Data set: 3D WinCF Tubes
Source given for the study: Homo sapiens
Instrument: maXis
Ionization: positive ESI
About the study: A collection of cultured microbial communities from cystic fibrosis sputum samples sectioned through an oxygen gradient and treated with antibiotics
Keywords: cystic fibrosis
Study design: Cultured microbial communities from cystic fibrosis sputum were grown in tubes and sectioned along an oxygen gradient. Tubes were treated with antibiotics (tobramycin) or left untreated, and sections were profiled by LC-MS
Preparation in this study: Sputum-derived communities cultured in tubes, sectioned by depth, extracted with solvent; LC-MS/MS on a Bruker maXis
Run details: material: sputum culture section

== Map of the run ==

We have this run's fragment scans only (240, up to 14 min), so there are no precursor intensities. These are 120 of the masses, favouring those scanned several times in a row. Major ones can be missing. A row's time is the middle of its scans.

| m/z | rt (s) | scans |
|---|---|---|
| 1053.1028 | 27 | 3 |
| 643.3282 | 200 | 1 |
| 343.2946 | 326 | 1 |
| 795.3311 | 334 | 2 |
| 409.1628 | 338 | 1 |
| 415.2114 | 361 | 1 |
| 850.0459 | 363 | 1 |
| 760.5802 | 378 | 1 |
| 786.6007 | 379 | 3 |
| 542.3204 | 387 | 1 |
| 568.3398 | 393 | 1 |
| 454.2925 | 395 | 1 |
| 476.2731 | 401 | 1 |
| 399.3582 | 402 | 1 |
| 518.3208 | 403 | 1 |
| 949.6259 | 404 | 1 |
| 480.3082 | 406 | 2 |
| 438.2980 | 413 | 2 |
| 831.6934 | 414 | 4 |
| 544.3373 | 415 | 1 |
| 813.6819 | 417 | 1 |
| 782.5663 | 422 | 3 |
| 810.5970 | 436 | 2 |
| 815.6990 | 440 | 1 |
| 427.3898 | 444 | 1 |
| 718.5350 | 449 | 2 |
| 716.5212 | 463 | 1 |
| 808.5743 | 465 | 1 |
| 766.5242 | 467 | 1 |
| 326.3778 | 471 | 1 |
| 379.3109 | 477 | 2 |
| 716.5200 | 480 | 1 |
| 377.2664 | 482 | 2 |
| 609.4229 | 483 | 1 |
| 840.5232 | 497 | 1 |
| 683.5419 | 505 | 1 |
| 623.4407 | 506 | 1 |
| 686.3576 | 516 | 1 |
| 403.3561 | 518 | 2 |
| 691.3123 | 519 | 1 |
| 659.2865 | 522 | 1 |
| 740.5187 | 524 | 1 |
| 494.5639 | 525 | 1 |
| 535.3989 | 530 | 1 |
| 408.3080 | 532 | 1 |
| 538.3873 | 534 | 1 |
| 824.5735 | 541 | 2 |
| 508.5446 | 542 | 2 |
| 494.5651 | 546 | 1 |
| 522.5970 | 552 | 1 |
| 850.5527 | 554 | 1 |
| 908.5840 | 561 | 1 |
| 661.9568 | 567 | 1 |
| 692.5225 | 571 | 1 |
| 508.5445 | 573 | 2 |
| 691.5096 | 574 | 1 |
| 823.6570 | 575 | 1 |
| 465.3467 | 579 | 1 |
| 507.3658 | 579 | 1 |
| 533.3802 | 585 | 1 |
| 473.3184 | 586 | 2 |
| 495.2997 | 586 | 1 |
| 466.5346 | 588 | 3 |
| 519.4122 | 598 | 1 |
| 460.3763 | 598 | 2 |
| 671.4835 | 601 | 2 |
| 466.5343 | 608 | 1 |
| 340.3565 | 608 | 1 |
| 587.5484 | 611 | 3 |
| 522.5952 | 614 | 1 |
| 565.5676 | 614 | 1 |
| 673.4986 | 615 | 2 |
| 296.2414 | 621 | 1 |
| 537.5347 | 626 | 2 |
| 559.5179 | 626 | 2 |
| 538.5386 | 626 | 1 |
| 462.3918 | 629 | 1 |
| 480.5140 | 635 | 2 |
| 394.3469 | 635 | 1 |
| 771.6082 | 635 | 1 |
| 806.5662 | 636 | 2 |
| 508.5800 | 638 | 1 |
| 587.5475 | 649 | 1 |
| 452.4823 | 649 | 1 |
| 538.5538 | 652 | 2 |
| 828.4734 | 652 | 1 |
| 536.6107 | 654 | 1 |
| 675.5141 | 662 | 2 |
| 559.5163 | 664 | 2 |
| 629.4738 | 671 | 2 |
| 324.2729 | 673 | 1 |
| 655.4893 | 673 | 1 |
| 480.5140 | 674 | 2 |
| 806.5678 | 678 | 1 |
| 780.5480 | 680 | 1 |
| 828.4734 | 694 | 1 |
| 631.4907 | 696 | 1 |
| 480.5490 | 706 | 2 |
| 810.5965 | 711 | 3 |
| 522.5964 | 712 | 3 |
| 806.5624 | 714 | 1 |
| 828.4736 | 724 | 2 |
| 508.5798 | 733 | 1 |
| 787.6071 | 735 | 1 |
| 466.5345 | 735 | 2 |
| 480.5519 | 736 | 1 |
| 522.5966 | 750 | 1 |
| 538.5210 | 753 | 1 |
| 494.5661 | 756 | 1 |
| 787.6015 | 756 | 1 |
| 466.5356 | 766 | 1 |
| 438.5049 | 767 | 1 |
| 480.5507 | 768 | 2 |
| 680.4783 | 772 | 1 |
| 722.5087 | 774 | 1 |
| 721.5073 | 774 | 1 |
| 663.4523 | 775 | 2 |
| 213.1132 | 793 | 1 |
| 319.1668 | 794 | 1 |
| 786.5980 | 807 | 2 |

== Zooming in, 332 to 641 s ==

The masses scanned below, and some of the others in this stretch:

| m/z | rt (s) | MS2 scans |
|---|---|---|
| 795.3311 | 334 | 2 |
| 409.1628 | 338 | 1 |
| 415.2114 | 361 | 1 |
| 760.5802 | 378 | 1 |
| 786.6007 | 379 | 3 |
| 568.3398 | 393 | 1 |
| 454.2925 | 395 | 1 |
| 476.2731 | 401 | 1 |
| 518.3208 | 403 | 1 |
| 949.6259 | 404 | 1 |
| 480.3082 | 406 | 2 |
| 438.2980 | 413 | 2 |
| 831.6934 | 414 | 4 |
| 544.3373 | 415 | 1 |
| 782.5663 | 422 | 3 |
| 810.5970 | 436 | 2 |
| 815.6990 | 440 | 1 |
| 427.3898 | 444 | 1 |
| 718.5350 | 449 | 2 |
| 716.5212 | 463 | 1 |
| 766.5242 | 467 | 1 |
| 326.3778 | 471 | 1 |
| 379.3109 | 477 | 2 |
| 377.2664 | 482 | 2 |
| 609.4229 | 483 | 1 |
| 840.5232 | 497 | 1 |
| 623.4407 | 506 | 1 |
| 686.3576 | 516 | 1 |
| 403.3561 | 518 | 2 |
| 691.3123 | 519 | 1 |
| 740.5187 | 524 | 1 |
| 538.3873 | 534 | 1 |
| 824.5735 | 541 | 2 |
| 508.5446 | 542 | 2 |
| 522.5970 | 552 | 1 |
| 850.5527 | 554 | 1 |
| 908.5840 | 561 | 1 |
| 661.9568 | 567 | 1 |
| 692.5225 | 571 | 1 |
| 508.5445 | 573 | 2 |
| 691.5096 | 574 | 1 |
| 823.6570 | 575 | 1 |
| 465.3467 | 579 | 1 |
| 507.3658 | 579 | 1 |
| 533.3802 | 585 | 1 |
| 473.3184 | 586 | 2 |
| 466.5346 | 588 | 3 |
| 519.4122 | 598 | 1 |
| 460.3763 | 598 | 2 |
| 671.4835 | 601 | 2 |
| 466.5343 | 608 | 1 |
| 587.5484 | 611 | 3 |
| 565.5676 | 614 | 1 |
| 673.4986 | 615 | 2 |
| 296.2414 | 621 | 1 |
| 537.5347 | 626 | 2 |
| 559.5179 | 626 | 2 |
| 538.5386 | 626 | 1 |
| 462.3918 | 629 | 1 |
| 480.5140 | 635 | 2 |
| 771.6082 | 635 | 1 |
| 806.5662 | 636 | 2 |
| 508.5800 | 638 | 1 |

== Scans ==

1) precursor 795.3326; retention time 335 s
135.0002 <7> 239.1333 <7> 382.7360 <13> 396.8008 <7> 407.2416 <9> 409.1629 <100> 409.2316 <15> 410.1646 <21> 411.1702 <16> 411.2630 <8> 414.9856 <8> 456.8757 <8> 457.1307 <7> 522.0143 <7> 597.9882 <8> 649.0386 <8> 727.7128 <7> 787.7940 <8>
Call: Tentative composition C44H52NaO12+. Another ion of the same compound would help confirm this. Estimated probability 0.76.
Peaks: 411.2630: C28H36NaO+; 409.2316: C24H34NaO4+

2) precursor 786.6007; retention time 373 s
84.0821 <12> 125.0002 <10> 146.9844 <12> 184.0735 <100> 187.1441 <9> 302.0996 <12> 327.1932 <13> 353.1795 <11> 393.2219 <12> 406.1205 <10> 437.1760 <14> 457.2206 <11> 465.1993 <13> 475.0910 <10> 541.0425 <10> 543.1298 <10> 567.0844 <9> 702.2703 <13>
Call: Tentative composition C44H85NO8P+. Estimated probability 0.74. Class: Glycerophospholipids.
Peaks: 146.9844: C4H4O4P+; 125.0002: C2H6O4P+

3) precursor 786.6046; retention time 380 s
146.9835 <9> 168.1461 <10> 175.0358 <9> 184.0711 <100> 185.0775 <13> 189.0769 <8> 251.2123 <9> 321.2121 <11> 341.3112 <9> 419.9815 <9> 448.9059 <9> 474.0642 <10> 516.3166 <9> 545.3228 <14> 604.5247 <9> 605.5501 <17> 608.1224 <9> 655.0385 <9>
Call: Tentative composition C44H85NO8P+. Estimated probability 0.57.
Peaks: 605.5501: C39H73O4+; 545.3228: C28H50O8P+; 184.0711: C5H15NO4P+; 175.0358: C3H12O6P+; 146.9835: C4H4O4P+

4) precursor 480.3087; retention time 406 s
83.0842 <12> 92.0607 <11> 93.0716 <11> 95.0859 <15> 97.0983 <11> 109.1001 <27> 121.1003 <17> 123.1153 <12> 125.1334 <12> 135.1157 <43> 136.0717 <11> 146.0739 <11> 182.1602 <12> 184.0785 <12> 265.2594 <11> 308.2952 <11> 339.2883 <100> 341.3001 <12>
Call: Tentative composition C23H47NO7P+. Estimated probability 0.81. Class: Glycerophospholipids.
Peaks: 339.2883: C21H39O3+; 308.2952: C20H38NO+; 135.1157: C10H15+; 125.1334: C9H17+; 123.1153: C9H15+; 121.1003: C9H13+; 109.1001: C8H13+; 95.0859: C7H11+; 83.0842: C6H11+

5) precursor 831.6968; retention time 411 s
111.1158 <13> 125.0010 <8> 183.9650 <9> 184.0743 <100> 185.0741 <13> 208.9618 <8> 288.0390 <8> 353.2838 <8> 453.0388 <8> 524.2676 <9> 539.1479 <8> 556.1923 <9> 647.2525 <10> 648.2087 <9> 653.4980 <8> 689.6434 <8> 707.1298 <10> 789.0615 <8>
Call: Likely formula C47H92NO7P ([M+NH4]+, ion C47H96N2O7P+). Estimated probability 0.74.
Peaks: 353.2838: C25H37O+; 183.9650: C2H3NO7P+; 111.1158: C8H15+

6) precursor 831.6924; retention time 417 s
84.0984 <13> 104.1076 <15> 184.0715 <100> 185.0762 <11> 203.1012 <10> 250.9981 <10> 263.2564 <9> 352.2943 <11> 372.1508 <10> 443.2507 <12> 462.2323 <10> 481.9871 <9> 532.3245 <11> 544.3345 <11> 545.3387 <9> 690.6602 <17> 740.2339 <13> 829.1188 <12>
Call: Tentatively the lipid SM 42:1;O3 (C47H95N2O7P, [M+H]+). Estimated probability 0.57.
Peaks: 352.2943: C18H43NO3P+; 203.1012: C8H15N2O4+; 184.0715: C5H15NO4P+; 104.1076: C5H14NO+

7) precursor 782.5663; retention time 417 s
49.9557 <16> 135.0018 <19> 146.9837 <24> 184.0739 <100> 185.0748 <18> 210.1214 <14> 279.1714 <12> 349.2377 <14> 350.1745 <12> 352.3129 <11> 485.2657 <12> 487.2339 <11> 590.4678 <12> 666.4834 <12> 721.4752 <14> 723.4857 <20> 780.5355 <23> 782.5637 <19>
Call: Likely formula C44H80NO8P ([M+H]+, ion C44H81NO8P+). Estimated probability 0.74. Class: Glycerophospholipids.
Peaks: 782.5637: C44H81NO8P+ (precursor); 666.4834: C38H69NO6P+; 590.4678: C36H65NO3P+; 485.2657: C25H42O7P+; 349.2377: C21H33O4+; 146.9837: C4H4O4P+

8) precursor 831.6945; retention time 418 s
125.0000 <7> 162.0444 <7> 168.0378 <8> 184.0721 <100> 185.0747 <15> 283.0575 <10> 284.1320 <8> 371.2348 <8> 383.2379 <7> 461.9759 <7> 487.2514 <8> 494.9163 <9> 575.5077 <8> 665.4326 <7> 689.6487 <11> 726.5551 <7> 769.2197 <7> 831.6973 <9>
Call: Tentative composition C47H96N2O7P+. Estimated probability 0.74.
Peaks: 831.6973: C47H96N2O7P+ (precursor); 184.0721: C5H15NO4P+; 125.0000: C2H6O4P+

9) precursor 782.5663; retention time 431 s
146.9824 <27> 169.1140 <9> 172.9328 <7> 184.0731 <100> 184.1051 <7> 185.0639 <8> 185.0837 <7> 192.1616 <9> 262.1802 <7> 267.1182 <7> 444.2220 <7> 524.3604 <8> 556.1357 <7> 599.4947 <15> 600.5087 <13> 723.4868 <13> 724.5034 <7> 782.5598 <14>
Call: Likely the lipid PC 36:4 (C44H80NO8P, [M+H]+). Estimated probability 0.90.
Peaks: 782.5598: C44H81NO8P+ (precursor); 267.1182: C21H15+; 262.1802: C16H24NO2+; 184.0731: C5H15NO4P+; 146.9824: C4H4O4P+

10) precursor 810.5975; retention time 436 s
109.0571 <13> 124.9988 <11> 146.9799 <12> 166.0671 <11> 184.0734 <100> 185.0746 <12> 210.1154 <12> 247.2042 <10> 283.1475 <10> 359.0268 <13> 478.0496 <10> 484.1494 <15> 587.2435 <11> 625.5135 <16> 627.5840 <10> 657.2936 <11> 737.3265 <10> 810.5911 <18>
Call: Likely the lipid PC 38:4 (C46H84NO8P, [M+H]+). Estimated probability 0.74.
Peaks: 810.5911: C46H85NO8P+ (precursor); 627.5840: C39H80O3P+; 283.1475: C22H19+; 247.2042: C17H27O+; 124.9988: C2H6O4P+

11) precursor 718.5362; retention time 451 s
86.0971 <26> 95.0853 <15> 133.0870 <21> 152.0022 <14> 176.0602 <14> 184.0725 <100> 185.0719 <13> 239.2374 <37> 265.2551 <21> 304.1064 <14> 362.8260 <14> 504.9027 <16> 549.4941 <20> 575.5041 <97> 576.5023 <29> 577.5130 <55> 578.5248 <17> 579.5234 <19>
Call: Tentative composition C39H77NO8P+. Estimated probability 0.81. Class: Glycerophospholipids.
Peaks: 578.5248: C33H73NO4P+; 577.5130: C37H69O4+; 575.5041: C37H67O4+; 549.4941: C32H70O4P+; 239.2374: C16H31O+; 184.0725: C5H15NO4P+; 95.0853: C7H11+; 86.0971: C5H12N+

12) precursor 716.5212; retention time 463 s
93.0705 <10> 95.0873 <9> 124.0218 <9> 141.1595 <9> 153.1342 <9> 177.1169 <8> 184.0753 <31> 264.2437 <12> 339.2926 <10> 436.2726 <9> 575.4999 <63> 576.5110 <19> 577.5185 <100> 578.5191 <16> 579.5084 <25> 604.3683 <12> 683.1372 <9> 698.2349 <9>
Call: Tentative composition C39H75NO8P+. Estimated probability 0.90. Class: Glycerophospholipids.
Peaks: 579.5084: C33H72O5P+; 577.5185: C37H69O4+; 576.5110: C33H71NO4P+; 575.4999: C37H67O4+; 184.0753: C12H10NO+; 93.0705: C7H9+

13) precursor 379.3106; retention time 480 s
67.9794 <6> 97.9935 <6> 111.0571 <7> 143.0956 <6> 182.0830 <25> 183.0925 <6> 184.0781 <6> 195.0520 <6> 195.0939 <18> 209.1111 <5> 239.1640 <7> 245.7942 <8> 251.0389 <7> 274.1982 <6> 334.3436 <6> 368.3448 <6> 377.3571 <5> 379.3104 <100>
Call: Tentative composition C24H40N2Na+. A better scan would help confirm this.

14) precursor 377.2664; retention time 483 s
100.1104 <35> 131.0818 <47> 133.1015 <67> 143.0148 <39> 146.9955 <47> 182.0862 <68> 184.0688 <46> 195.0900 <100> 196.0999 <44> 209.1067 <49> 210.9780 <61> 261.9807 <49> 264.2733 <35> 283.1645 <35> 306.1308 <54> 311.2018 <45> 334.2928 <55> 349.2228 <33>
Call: Small ions: 133.1015 C10H13+, 100.1104 C6H14N+.

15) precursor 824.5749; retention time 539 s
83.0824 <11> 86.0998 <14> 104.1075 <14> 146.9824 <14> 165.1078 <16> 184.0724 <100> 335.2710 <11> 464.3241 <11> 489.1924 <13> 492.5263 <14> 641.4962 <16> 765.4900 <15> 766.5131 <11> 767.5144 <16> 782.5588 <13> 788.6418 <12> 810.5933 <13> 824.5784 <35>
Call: Tentatively the lipid PC 38:4;O2 (C46H84NO10P, [M+H-H2O]+). Estimated probability 0.57.
Peaks: 824.5784: C46H83NO9P+ (precursor); 767.5144: C43H76O9P+ loss of C3H7N; 184.0724: C5H15NO4P+; 146.9824: C4H4O4P+; 104.1075: C5H14NO+

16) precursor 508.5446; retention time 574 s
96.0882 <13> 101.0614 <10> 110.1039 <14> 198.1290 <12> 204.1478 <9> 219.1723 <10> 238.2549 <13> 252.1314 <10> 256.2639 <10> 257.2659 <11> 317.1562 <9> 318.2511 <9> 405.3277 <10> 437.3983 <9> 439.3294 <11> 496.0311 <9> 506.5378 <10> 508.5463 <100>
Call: Tentative composition C34H70NO+. A better scan would help confirm this.

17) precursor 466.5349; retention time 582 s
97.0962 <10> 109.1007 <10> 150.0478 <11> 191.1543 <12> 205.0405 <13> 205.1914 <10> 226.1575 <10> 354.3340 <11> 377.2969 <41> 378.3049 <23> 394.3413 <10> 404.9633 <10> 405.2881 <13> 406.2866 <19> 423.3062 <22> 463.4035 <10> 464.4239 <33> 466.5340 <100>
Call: Tentative composition C32H68N+. Some main peaks are unassigned, so the spectrum may be mixed.

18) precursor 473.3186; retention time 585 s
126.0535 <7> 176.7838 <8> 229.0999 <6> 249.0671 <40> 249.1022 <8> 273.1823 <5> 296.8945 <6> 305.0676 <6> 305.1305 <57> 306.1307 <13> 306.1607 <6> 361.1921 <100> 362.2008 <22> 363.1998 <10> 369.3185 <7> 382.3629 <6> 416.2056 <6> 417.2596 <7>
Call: Likely formula C29H45O3P ([M+H]+, ion C29H46O3P+). Estimated probability 0.89.
Candidates for C29H45O3P [M+H]+, with the chance of each: CC(C)(C)c1ccc(OP(C)(=O)Oc2ccc(C(C)(C)C)cc2C(C)(C)C)c(C(C)(C)C)c1, p=25%; bis(2,4-ditert-butylphenyl) methyl phosphite, COP(Oc1ccc(C(C)(C)C)cc1C(C)(C)C)Oc1ccc(C(C)(C)C)cc1C(C)(C)C, p=14%; Cc1cc(C(C)(C)C)c(OP(O)Oc2ccc(C(C)(C)C)cc2C(C)(C)C)c(C(C)(C)C)c1, p=11%; none of these, p=50%
Peaks: 361.1921: C21H30O3P+; 305.1305: C17H22O3P+

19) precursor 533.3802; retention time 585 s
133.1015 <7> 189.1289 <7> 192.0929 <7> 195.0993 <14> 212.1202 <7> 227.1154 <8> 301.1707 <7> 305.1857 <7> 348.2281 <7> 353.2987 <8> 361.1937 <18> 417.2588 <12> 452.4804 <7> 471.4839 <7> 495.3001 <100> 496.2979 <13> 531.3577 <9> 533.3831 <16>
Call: Small ions: 133.1015 C10H13+.

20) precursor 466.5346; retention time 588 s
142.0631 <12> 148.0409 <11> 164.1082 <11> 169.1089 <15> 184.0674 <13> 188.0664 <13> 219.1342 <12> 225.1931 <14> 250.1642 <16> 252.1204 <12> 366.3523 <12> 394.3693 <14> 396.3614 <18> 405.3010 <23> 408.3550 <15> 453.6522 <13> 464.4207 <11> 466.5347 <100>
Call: Tentative composition C32H68N+. A better scan would help confirm this. Some main peaks are unassigned, so the spectrum may be mixed.

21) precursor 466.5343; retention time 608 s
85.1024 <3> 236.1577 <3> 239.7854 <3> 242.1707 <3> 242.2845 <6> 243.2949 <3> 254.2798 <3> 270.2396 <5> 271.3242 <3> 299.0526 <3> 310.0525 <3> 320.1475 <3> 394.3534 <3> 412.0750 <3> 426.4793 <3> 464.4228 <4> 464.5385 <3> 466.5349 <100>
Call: Tentative composition C32H68N+.

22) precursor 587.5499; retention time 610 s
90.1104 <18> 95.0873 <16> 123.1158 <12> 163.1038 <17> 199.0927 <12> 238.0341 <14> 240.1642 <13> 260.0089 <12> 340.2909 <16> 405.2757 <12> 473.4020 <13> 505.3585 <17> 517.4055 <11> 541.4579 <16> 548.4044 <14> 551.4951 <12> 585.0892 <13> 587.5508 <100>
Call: The ion is C36H72N2NaO2+. Another ion of the same compound would help confirm this. Some main peaks are unassigned, so the spectrum may be mixed.

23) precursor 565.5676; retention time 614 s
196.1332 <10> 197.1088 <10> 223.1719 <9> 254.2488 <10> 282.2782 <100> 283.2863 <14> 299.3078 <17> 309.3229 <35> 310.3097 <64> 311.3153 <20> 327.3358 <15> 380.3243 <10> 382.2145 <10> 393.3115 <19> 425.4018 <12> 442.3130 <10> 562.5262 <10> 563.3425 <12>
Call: [M+H]+ of C36H72N2O2; a weak lead is N-[2-(hexadecanoylamino)ethyl]octadecanamide, CCCCCCCCCCCCCCCCCC(=O)NCCNC(=O)CCCCCCCCCCCCCCC or something close to it. A better scan would help confirm this. Estimated probability 0.69.
Peaks: 327.3358: C20H43N2O+; 310.3097: C20H40NO+; 309.3229: C20H41N2+; 282.2782: C18H36NO+; 254.2488: C16H32NO+; 196.1332: C11H18NO2+

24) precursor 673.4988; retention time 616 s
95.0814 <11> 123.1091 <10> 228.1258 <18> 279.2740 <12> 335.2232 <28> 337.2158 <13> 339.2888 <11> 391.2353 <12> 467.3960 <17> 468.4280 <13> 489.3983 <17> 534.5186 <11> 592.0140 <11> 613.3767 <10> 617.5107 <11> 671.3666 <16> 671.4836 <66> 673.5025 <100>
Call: Tentative composition C39H70NaO7+. Another ion of the same compound would help confirm this.

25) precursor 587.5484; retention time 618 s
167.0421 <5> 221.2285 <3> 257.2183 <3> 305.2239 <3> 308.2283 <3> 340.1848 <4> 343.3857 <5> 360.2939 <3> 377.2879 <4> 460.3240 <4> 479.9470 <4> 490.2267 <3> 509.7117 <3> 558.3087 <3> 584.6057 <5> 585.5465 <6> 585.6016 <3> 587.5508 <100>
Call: Elutes with scan 23, and the two masses fit one molecule, C36H72N2O2, as [M+H]+ there and [M+Na]+ here. The ion is then C36H72N2NaO2+.

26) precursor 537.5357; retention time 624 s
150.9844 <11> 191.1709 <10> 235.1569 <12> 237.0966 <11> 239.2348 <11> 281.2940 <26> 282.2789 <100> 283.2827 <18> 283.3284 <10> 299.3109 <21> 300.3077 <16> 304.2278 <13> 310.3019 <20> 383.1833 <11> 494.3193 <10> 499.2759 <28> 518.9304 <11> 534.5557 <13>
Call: Tentative composition C34H69N2O2+.

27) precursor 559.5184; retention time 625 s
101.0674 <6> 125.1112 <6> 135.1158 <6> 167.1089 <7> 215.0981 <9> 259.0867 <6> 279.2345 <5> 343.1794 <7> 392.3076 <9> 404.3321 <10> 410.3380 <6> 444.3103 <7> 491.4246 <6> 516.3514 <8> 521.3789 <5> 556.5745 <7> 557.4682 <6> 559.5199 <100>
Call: Tentative composition C34H68N2NaO2+. Another ion of the same compound would help confirm this.

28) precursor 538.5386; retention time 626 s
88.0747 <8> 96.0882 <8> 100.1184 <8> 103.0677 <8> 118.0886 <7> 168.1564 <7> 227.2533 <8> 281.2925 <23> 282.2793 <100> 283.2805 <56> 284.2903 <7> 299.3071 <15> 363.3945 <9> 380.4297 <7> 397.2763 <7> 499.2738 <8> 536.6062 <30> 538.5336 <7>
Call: Tentative composition C34H69N2O2+. The selected precursor is its M+1 isotope peak. Estimated probability 0.51.

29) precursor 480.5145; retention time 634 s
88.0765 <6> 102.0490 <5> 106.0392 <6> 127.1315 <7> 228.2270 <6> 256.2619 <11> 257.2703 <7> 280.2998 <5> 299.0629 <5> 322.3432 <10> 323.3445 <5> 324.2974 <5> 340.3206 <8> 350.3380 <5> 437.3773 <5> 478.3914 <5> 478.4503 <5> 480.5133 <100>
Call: Tentative composition C32H66NO+.

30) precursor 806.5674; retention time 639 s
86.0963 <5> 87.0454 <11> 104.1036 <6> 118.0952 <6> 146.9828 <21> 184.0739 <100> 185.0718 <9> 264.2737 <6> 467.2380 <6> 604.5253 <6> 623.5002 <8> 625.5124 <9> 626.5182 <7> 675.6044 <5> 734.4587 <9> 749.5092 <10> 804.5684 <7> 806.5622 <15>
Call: Likely formula C46H80NO8P ([M+H]+, ion C46H81NO8P+). Estimated probability 0.81. Class: Glycerophospholipids.
Peaks: 806.5622: C46H81NO8P+ (precursor); 749.5092: C43H74O8P+ loss of C3H7N; 604.5253: C38H70NO4+; 146.9828: C4H4O4P+; 86.0963: C5H12N+

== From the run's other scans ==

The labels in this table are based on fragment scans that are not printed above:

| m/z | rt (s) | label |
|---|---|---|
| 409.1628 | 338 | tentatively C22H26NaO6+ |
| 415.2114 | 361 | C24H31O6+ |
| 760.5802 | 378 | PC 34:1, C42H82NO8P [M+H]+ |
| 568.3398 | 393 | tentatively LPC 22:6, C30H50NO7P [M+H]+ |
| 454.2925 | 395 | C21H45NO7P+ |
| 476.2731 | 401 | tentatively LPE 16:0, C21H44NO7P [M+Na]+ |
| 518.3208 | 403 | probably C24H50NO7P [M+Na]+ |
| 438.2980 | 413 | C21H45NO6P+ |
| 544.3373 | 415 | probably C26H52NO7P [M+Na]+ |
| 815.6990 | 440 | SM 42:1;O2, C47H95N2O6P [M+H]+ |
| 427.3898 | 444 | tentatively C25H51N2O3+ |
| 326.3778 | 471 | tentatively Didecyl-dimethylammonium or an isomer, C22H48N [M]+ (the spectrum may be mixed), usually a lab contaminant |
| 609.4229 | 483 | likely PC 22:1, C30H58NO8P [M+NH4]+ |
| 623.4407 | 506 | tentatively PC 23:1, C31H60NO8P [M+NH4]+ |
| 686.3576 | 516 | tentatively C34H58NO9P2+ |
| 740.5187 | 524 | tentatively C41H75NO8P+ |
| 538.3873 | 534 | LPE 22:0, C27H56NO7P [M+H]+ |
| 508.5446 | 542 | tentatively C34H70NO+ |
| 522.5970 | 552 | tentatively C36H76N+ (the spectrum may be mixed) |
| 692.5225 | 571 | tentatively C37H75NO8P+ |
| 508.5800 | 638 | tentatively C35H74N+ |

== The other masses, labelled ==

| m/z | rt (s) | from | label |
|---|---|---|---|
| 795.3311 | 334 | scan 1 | tentatively C44H52NaO12+ |
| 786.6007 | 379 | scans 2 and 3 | tentatively C44H85NO8P+ |
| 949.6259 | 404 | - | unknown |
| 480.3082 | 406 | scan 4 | tentatively C23H47NO7P+ |
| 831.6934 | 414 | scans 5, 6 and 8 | tentatively SM 42:1;O3, C47H95N2O7P [M+H]+ |
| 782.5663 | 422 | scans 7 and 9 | likely PC 36:4, C44H80NO8P [M+H]+ |
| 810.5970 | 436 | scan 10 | likely PC 38:4, C46H84NO8P [M+H]+ |
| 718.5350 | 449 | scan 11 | tentatively C39H77NO8P+ |
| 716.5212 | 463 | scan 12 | tentatively C39H75NO8P+ |
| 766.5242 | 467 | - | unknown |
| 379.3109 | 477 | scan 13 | tentatively C24H40N2Na+ |
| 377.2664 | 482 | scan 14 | unknown |
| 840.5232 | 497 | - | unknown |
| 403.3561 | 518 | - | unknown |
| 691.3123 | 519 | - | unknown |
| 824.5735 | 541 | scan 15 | tentatively PC 38:4;O2, C46H84NO10P [M+H-H2O]+ |
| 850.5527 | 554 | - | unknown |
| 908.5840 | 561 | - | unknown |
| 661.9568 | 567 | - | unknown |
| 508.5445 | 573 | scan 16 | tentatively C34H70NO+ |
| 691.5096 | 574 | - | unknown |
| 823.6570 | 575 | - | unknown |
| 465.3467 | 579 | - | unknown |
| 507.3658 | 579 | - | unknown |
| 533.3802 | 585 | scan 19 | unknown |
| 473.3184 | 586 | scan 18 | probably C29H45O3P [M+H]+ |
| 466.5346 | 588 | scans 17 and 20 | tentatively C32H68N+ (the spectrum may be mixed) |
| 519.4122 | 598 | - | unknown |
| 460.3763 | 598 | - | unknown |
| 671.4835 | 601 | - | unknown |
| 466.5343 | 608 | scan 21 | tentatively C32H68N+ |
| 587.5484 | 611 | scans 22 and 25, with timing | probably [M+Na]+ of the molecule that gives 565.5676 (tentatively N-[2-(hexadecanoylamino)ethyl]octadecanamide or an isomer), usually a lab contaminant |
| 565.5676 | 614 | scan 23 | tentatively N-[2-(hexadecanoylamino)ethyl]octadecanamide or an isomer, C36H72N2O2 [M+H]+, usually a lab contaminant |
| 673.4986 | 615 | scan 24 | tentatively C39H70NaO7+ |
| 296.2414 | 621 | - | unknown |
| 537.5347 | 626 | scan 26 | tentatively C34H69N2O2+ |
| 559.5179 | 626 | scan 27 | tentatively C34H68N2NaO2+ |
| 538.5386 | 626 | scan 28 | perhaps an isotope peak of C34H69N2O2+ |
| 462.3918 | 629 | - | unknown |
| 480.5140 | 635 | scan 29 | tentatively C32H66NO+ |
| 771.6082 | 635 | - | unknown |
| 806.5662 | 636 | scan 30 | probably C46H80NO8P [M+H]+ |

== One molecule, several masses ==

- At 614 s, 2 masses probably come from one molecule, tentatively N-[2-(hexadecanoylamino)ethyl]octadecanamide or an isomer (C36H72N2O2), usually a lab contaminant: 565.5676 [M+H]+ and 587.5484 [M+Na]+.